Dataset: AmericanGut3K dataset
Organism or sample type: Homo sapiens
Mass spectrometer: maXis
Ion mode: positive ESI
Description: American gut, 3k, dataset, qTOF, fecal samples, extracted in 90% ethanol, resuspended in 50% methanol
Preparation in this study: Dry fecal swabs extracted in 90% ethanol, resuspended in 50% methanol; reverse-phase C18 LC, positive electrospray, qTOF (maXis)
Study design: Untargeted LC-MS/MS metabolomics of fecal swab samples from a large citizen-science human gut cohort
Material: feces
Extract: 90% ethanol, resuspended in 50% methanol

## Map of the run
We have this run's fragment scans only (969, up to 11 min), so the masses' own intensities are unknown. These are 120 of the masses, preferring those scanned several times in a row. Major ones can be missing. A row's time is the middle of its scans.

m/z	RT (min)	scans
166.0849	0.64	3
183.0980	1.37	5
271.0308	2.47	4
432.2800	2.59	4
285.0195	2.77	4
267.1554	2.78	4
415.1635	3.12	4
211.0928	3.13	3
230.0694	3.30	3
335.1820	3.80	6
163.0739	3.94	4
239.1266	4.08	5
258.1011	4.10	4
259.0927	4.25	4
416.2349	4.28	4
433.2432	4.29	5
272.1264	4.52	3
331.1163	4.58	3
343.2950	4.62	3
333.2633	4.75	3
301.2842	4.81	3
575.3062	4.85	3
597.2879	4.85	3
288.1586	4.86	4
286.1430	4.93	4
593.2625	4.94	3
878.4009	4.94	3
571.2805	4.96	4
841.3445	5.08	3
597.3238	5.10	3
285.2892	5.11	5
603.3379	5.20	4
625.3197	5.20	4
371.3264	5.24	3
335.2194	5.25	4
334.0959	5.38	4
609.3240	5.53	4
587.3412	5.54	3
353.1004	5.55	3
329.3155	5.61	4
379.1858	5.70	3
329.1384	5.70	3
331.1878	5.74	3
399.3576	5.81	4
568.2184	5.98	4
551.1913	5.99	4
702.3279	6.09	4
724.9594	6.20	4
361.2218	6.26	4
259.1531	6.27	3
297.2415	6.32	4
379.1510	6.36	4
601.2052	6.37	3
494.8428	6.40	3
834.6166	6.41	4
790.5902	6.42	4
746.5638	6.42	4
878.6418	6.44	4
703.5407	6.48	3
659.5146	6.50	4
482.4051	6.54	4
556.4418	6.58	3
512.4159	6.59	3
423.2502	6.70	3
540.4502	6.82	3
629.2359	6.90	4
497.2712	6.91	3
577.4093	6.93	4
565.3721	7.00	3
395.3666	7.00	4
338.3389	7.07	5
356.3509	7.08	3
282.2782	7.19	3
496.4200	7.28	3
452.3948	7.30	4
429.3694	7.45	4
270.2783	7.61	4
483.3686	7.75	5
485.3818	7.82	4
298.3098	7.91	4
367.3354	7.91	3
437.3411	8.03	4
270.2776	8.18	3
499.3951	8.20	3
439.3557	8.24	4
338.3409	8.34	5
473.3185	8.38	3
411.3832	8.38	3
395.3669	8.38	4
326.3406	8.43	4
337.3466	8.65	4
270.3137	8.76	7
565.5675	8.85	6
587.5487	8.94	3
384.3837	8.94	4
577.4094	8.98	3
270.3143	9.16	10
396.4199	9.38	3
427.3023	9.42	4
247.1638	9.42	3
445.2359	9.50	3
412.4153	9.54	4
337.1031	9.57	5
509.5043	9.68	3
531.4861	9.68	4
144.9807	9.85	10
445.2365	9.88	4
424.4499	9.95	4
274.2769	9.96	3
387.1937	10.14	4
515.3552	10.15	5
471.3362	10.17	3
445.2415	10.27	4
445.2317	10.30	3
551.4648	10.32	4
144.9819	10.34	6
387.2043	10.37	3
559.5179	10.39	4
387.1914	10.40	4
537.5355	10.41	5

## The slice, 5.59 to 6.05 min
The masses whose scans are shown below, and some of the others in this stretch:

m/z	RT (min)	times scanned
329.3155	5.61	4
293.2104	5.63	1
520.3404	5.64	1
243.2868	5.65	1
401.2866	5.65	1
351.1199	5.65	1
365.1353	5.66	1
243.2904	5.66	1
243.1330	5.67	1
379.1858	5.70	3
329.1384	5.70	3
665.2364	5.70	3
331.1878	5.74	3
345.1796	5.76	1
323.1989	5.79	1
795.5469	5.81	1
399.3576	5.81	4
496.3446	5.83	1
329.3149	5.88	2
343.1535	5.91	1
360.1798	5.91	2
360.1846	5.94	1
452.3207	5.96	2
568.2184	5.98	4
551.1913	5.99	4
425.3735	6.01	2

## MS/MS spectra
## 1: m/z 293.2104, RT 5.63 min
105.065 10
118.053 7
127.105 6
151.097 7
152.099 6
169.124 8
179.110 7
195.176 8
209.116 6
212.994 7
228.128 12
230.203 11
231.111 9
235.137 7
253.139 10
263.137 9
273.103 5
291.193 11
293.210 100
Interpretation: Ion formula probably C18H29O3+. A better scan would help confirm this.

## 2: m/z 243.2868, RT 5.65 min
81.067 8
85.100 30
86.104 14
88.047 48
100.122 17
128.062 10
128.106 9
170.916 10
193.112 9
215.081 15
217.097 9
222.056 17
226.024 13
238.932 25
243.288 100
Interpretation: Ion formula probably C16H36N+. What was isolated is the M+1 isotope of that ion.

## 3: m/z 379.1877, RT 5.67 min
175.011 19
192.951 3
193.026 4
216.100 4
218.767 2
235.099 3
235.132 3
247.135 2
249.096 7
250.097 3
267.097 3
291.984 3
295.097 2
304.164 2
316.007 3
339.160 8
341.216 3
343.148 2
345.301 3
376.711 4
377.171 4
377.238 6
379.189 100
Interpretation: Ion formula probably C22H28NaO4+. A better scan would help confirm this.

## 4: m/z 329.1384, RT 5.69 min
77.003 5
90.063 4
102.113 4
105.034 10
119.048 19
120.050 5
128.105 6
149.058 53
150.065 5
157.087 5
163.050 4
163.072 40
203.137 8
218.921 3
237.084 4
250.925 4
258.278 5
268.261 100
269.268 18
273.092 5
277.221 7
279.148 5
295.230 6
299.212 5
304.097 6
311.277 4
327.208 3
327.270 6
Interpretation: Ion C19H21O5+, likely [M+H]+ of C19H20O5; structure open. Much of the strong signal is not assigned to this ion.

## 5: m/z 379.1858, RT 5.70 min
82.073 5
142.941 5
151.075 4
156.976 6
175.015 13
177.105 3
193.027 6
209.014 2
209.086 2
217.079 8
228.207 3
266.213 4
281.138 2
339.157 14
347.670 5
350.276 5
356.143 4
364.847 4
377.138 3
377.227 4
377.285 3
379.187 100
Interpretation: Ion formula probably C22H28NaO4+. A better scan would help confirm this.

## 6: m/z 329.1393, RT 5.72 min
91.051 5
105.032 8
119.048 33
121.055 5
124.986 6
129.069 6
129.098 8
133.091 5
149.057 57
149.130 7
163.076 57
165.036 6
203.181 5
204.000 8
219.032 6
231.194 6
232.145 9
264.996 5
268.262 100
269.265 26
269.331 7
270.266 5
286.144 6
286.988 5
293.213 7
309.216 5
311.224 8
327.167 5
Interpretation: Ion formula probably C19H21O5+. A better scan would help confirm this. Much of the strong signal is not assigned to this ion.

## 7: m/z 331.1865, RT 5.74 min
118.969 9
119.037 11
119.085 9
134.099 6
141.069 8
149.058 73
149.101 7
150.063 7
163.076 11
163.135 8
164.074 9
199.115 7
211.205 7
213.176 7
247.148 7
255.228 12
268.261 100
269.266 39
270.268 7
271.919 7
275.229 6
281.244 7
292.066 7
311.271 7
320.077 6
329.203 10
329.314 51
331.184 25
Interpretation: Ion formula probably C18H28NaO4+. A better scan would help confirm this. Much of the strong signal is not assigned to this ion.

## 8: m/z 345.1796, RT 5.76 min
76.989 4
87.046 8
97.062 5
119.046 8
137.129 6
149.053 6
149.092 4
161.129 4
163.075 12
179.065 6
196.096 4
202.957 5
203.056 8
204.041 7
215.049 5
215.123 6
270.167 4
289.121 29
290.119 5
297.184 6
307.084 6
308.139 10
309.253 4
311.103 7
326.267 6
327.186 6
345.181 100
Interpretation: Ion formula probably C15H31NaO5P+. Another ion of the same compound would help confirm this.

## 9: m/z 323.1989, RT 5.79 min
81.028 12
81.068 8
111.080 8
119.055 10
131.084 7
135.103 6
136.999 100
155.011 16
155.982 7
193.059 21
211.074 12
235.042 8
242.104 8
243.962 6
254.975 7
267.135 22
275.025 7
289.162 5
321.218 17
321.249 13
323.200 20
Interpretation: [M+H]+ of C15H31O5P; best candidate, uncertain: butyl 3-dibutoxyphosphorylpropanoate, CCCCOC(=O)CCP(=O)(OCCCC)OCCCC. Confidence 0.65. Class: Organic phosphonic acids and derivatives. A better scan would help confirm this.
Possible structures for C15H31O5P [M+H]+ (probability):
- butyl 3-dibutoxyphosphorylpropanoate, CCCCOC(=O)CCP(=O)(OCCCC)OCCCC, p=0.65
- something else, p=0.35
Peaks:
- 111.080: C7H11O+
- 136.999: C3H6O4P+
- 267.135: C11H24O5P+ (C4H8 lost)
- 323.200: C15H32O5P+ precursor

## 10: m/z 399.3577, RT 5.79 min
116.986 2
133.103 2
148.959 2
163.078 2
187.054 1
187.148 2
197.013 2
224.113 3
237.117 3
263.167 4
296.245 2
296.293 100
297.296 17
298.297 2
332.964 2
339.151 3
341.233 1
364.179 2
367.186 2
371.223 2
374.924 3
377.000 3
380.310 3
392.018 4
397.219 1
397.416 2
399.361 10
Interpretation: Ion C23H47N2O3+, likely [M+H]+ of C23H46N2O3; structure open. A better scan would help confirm this. Confidence 0.74.
Possible structures for C23H46N2O3 [M+H]+ (probability):
- pendecamaine, CCCCCCCCCCCCCCCC(=O)NCCC[N+](C)(C)CC(=O)[O-], p=0.34
- something else, p=0.66
Peaks:
- 296.293: C19H38NO+
- 399.361: C23H47N2O3+ precursor

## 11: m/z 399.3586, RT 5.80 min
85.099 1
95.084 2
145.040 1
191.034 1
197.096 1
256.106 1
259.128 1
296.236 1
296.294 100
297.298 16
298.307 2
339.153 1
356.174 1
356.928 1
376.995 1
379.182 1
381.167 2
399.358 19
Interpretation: [M+H]+ of C23H46N2O3; probably pendecamaine, CCCCCCCCCCCCCCCC(=O)NCCC[N+](C)(C)CC(=O)[O-] or a near isomer. Confidence 0.80. Class: Carboxylic acids and derivatives.
Peaks:
- 296.294: C19H38NO+
- 399.358: C23H47N2O3+ precursor

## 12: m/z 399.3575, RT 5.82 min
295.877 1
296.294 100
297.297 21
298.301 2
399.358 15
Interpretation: [M+H]+ of C23H46N2O3; probably pendecamaine, CCCCCCCCCCCCCCCC(=O)NCCC[N+](C)(C)CC(=O)[O-] or a near isomer. Confidence 0.80. Class: Carboxylic acids and derivatives.
Peaks:
- 296.294: C19H38NO+
- 399.358: C23H47N2O3+ precursor

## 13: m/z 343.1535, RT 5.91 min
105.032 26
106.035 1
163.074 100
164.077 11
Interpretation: [M+H]+ of C20H22O5; best candidate, uncertain: Di(propylene glycol) dibenzoate, CC(COCC(C)OC(=O)c1ccccc1)OC(=O)c1ccccc1. Confidence 0.61. Class: Benzene and substituted derivatives.
Possible structures for C20H22O5 [M+H]+ (probability):
- Di(propylene glycol) dibenzoate, CC(COCC(C)OC(=O)c1ccccc1)OC(=O)c1ccccc1, p=0.61
- 2-(2-benzoyloxypropoxy)propyl benzoate, CC(COC(=O)c1ccccc1)OCC(C)OC(=O)c1ccccc1, p=0.11
- 3-(3-benzoyloxypropoxy)propyl benzoate, O=C(OCCCOCCCOC(=O)c1ccccc1)c1ccccc1, p=0.10
- 2-(1-benzoyloxypropan-2-yloxy)propyl benzoate, CC(COC(=O)c1ccccc1)OC(C)COC(=O)c1ccccc1, p=0.09
- something else, p=0.09
Peaks:
- 163.074: C10H11O2+

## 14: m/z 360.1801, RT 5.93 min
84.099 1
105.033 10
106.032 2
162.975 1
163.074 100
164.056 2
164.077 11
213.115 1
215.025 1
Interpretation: Comes out with scan 13, and together they fit one molecule, C20H22O5, as [M+H]+ there and [M+NH4]+ here. [M+NH4]+ of C20H22O5; best candidate, uncertain: Di(propylene glycol) dibenzoate, CC(COCC(C)OC(=O)c1ccccc1)OC(=O)c1ccccc1. Confidence 0.63. Class: Benzene and substituted derivatives.
Possible structures for C20H22O5 [M+NH4]+ (probability):
- Di(propylene glycol) dibenzoate, CC(COCC(C)OC(=O)c1ccccc1)OC(=O)c1ccccc1, p=0.63
- 2-(2-benzoyloxypropoxy)propyl benzoate, CC(COC(=O)c1ccccc1)OCC(C)OC(=O)c1ccccc1, p=0.14
- 2-(1-benzoyloxypropan-2-yloxy)propyl benzoate, CC(COC(=O)c1ccccc1)OC(C)COC(=O)c1ccccc1, p=0.06
- 3-(3-benzoyloxypropoxy)propyl benzoate, O=C(OCCCOCCCOC(=O)c1ccccc1)c1ccccc1, p=0.04
- something else, p=0.13
Peaks:
- 105.033: C7H5O+
- 163.074: C10H11O2+

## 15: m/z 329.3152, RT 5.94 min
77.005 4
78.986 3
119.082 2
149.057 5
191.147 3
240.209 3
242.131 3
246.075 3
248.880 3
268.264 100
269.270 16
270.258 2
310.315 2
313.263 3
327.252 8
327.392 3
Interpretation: Ranked ion formulas (unconfirmed): C19H41N2O2+, score 0.23.

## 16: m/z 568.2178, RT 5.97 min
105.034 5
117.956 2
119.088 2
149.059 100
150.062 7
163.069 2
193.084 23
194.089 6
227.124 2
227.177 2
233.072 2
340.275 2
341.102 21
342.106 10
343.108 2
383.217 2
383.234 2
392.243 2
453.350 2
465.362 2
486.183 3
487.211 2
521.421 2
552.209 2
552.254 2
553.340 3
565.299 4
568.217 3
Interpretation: Ion formula probably C30H34NO10+. Another ion of the same compound would help confirm this. Confidence 0.54.
Peaks:
- 105.034: C7H5O+
- 149.059: C9H9O2+
- 341.102: C19H17O6+
- 568.217: C30H34NO10+ precursor

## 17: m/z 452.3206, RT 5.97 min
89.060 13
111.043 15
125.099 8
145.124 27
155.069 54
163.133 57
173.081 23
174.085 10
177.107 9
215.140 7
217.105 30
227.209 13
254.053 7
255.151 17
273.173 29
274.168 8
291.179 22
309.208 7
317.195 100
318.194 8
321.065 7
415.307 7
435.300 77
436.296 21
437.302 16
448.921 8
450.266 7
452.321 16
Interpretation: By mass alone: 163.133 C8H19O3+, 89.060 C4H9O2+.

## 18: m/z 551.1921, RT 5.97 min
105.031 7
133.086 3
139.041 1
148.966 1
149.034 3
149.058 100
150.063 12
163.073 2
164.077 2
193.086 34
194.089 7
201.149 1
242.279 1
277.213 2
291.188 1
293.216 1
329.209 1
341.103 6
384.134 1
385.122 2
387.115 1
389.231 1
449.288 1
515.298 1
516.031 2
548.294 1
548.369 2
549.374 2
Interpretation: Composition C30H31O10+; not identified further. Another ion of the same compound would help confirm this. Confidence 0.95.
Peaks:
- 149.058: C9H9O2+
- 193.086: C11H13O3+
- 341.103: C19H17O6+

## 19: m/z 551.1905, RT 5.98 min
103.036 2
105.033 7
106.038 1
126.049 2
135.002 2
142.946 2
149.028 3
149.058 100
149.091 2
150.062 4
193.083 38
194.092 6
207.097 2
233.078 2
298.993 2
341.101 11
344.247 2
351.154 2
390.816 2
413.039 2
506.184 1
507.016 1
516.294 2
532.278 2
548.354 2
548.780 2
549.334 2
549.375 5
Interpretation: Ion formula probably C30H31O10+. Another ion of the same compound would help confirm this. Much of the strong signal is not assigned to this ion.

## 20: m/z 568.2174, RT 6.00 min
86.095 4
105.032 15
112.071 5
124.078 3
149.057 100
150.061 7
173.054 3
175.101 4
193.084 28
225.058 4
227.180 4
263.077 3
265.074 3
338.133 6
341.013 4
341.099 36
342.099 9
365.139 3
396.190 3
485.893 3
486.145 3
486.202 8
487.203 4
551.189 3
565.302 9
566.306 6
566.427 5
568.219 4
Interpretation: Ion formula probably C30H34NO10+. Another ion of the same compound would help confirm this. Much of the strong signal is not assigned to this ion.

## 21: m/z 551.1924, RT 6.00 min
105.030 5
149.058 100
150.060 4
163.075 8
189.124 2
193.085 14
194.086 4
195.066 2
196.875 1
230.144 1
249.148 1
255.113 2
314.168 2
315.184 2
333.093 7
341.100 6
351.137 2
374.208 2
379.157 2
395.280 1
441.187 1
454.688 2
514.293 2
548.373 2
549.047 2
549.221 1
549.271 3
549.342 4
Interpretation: Ion formula probably C30H31O10+. Another ion of the same compound would help confirm this. Much of the strong signal is not assigned to this ion.

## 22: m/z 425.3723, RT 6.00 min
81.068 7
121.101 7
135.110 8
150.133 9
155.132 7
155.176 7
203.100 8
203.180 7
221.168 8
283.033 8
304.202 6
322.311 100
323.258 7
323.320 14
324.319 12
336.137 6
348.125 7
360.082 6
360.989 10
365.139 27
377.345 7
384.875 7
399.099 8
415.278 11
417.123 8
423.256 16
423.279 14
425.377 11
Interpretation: Ion formula probably C25H49N2O3+.

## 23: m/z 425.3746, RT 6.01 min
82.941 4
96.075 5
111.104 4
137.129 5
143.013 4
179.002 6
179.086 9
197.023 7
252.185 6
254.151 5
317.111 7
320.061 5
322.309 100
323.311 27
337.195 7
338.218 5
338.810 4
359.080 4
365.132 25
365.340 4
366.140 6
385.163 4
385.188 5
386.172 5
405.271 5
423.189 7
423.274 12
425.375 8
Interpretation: Ion formula probably C25H49N2O3+. Confidence 0.58. Class: Carboxylic acids and derivatives.
Possible structures for C25H48N2O3 [M+H]+ (probability):
- CCCCCCCCC=CCCCCCCCC(=O)NCCC[N+](C)(C)CC(=O)[O-], p=0.44
- something else, p=0.56
Peaks:
- 322.309: C21H40NO+
- 365.340: C24H45O2+ (CH4N2O lost)
- 425.375: C25H49N2O3+ precursor

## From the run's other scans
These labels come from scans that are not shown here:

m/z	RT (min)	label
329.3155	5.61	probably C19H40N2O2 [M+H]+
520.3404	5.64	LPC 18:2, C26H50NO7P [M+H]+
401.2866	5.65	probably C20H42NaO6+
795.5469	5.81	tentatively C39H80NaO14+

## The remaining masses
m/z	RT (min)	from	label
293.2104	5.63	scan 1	tentatively C18H29O3+
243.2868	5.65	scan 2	perhaps an isotope peak of C16H36N+
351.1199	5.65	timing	probably [M+Na]+ of the molecule that gives 329.1384 (C19H20O5)
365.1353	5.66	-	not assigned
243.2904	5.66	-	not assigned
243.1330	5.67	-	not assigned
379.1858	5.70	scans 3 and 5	tentatively C22H28NaO4+
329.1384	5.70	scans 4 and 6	probably C19H20O5 [M+H]+ (the spectrum may be mixed)
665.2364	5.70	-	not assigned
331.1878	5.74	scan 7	tentatively C18H28NaO4+ (the spectrum may be mixed)
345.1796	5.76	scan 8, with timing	probably [M+Na]+ of the molecule that gives 323.1989 (tentatively butyl 3-dibutoxyphosphorylpropanoate), usually a lab contaminant
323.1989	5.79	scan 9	tentatively butyl 3-dibutoxyphosphorylpropanoate, C15H31O5P [M+H]+, usually a lab contaminant
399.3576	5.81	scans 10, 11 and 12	likely pendecamaine or an isomer, C23H46N2O3 [M+H]+, usually a lab contaminant
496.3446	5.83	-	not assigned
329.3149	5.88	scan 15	not assigned
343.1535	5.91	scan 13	tentatively Di(propylene glycol) dibenzoate, C20H22O5 [M+H]+, usually a lab contaminant
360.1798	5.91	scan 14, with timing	probably [M+NH4]+ of the molecule that gives 343.1535 (tentatively Di(propylene glycol) dibenzoate), usually a lab contaminant
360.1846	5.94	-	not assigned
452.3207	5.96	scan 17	not assigned
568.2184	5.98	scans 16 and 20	tentatively C30H34NO10+
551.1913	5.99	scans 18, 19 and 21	probably C30H31O10+
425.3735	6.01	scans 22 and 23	tentatively C25H49N2O3+

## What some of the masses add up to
- At 5.70 min, 2 masses probably come from one molecule, C19H20O5: 329.1384 [M+H]+ and 351.1199 [M+Na]+.
- At 5.79 min, 2 masses probably come from one molecule, tentatively butyl 3-dibutoxyphosphorylpropanoate (C15H31O5P), usually a lab contaminant: 323.1989 [M+H]+ and 345.1796 [M+Na]+.
- At 5.91 min, 2 masses probably come from one molecule, tentatively Di(propylene glycol) dibenzoate (C20H22O5), usually a lab contaminant: 343.1535 [M+H]+ and 360.1798 [M+NH4]+.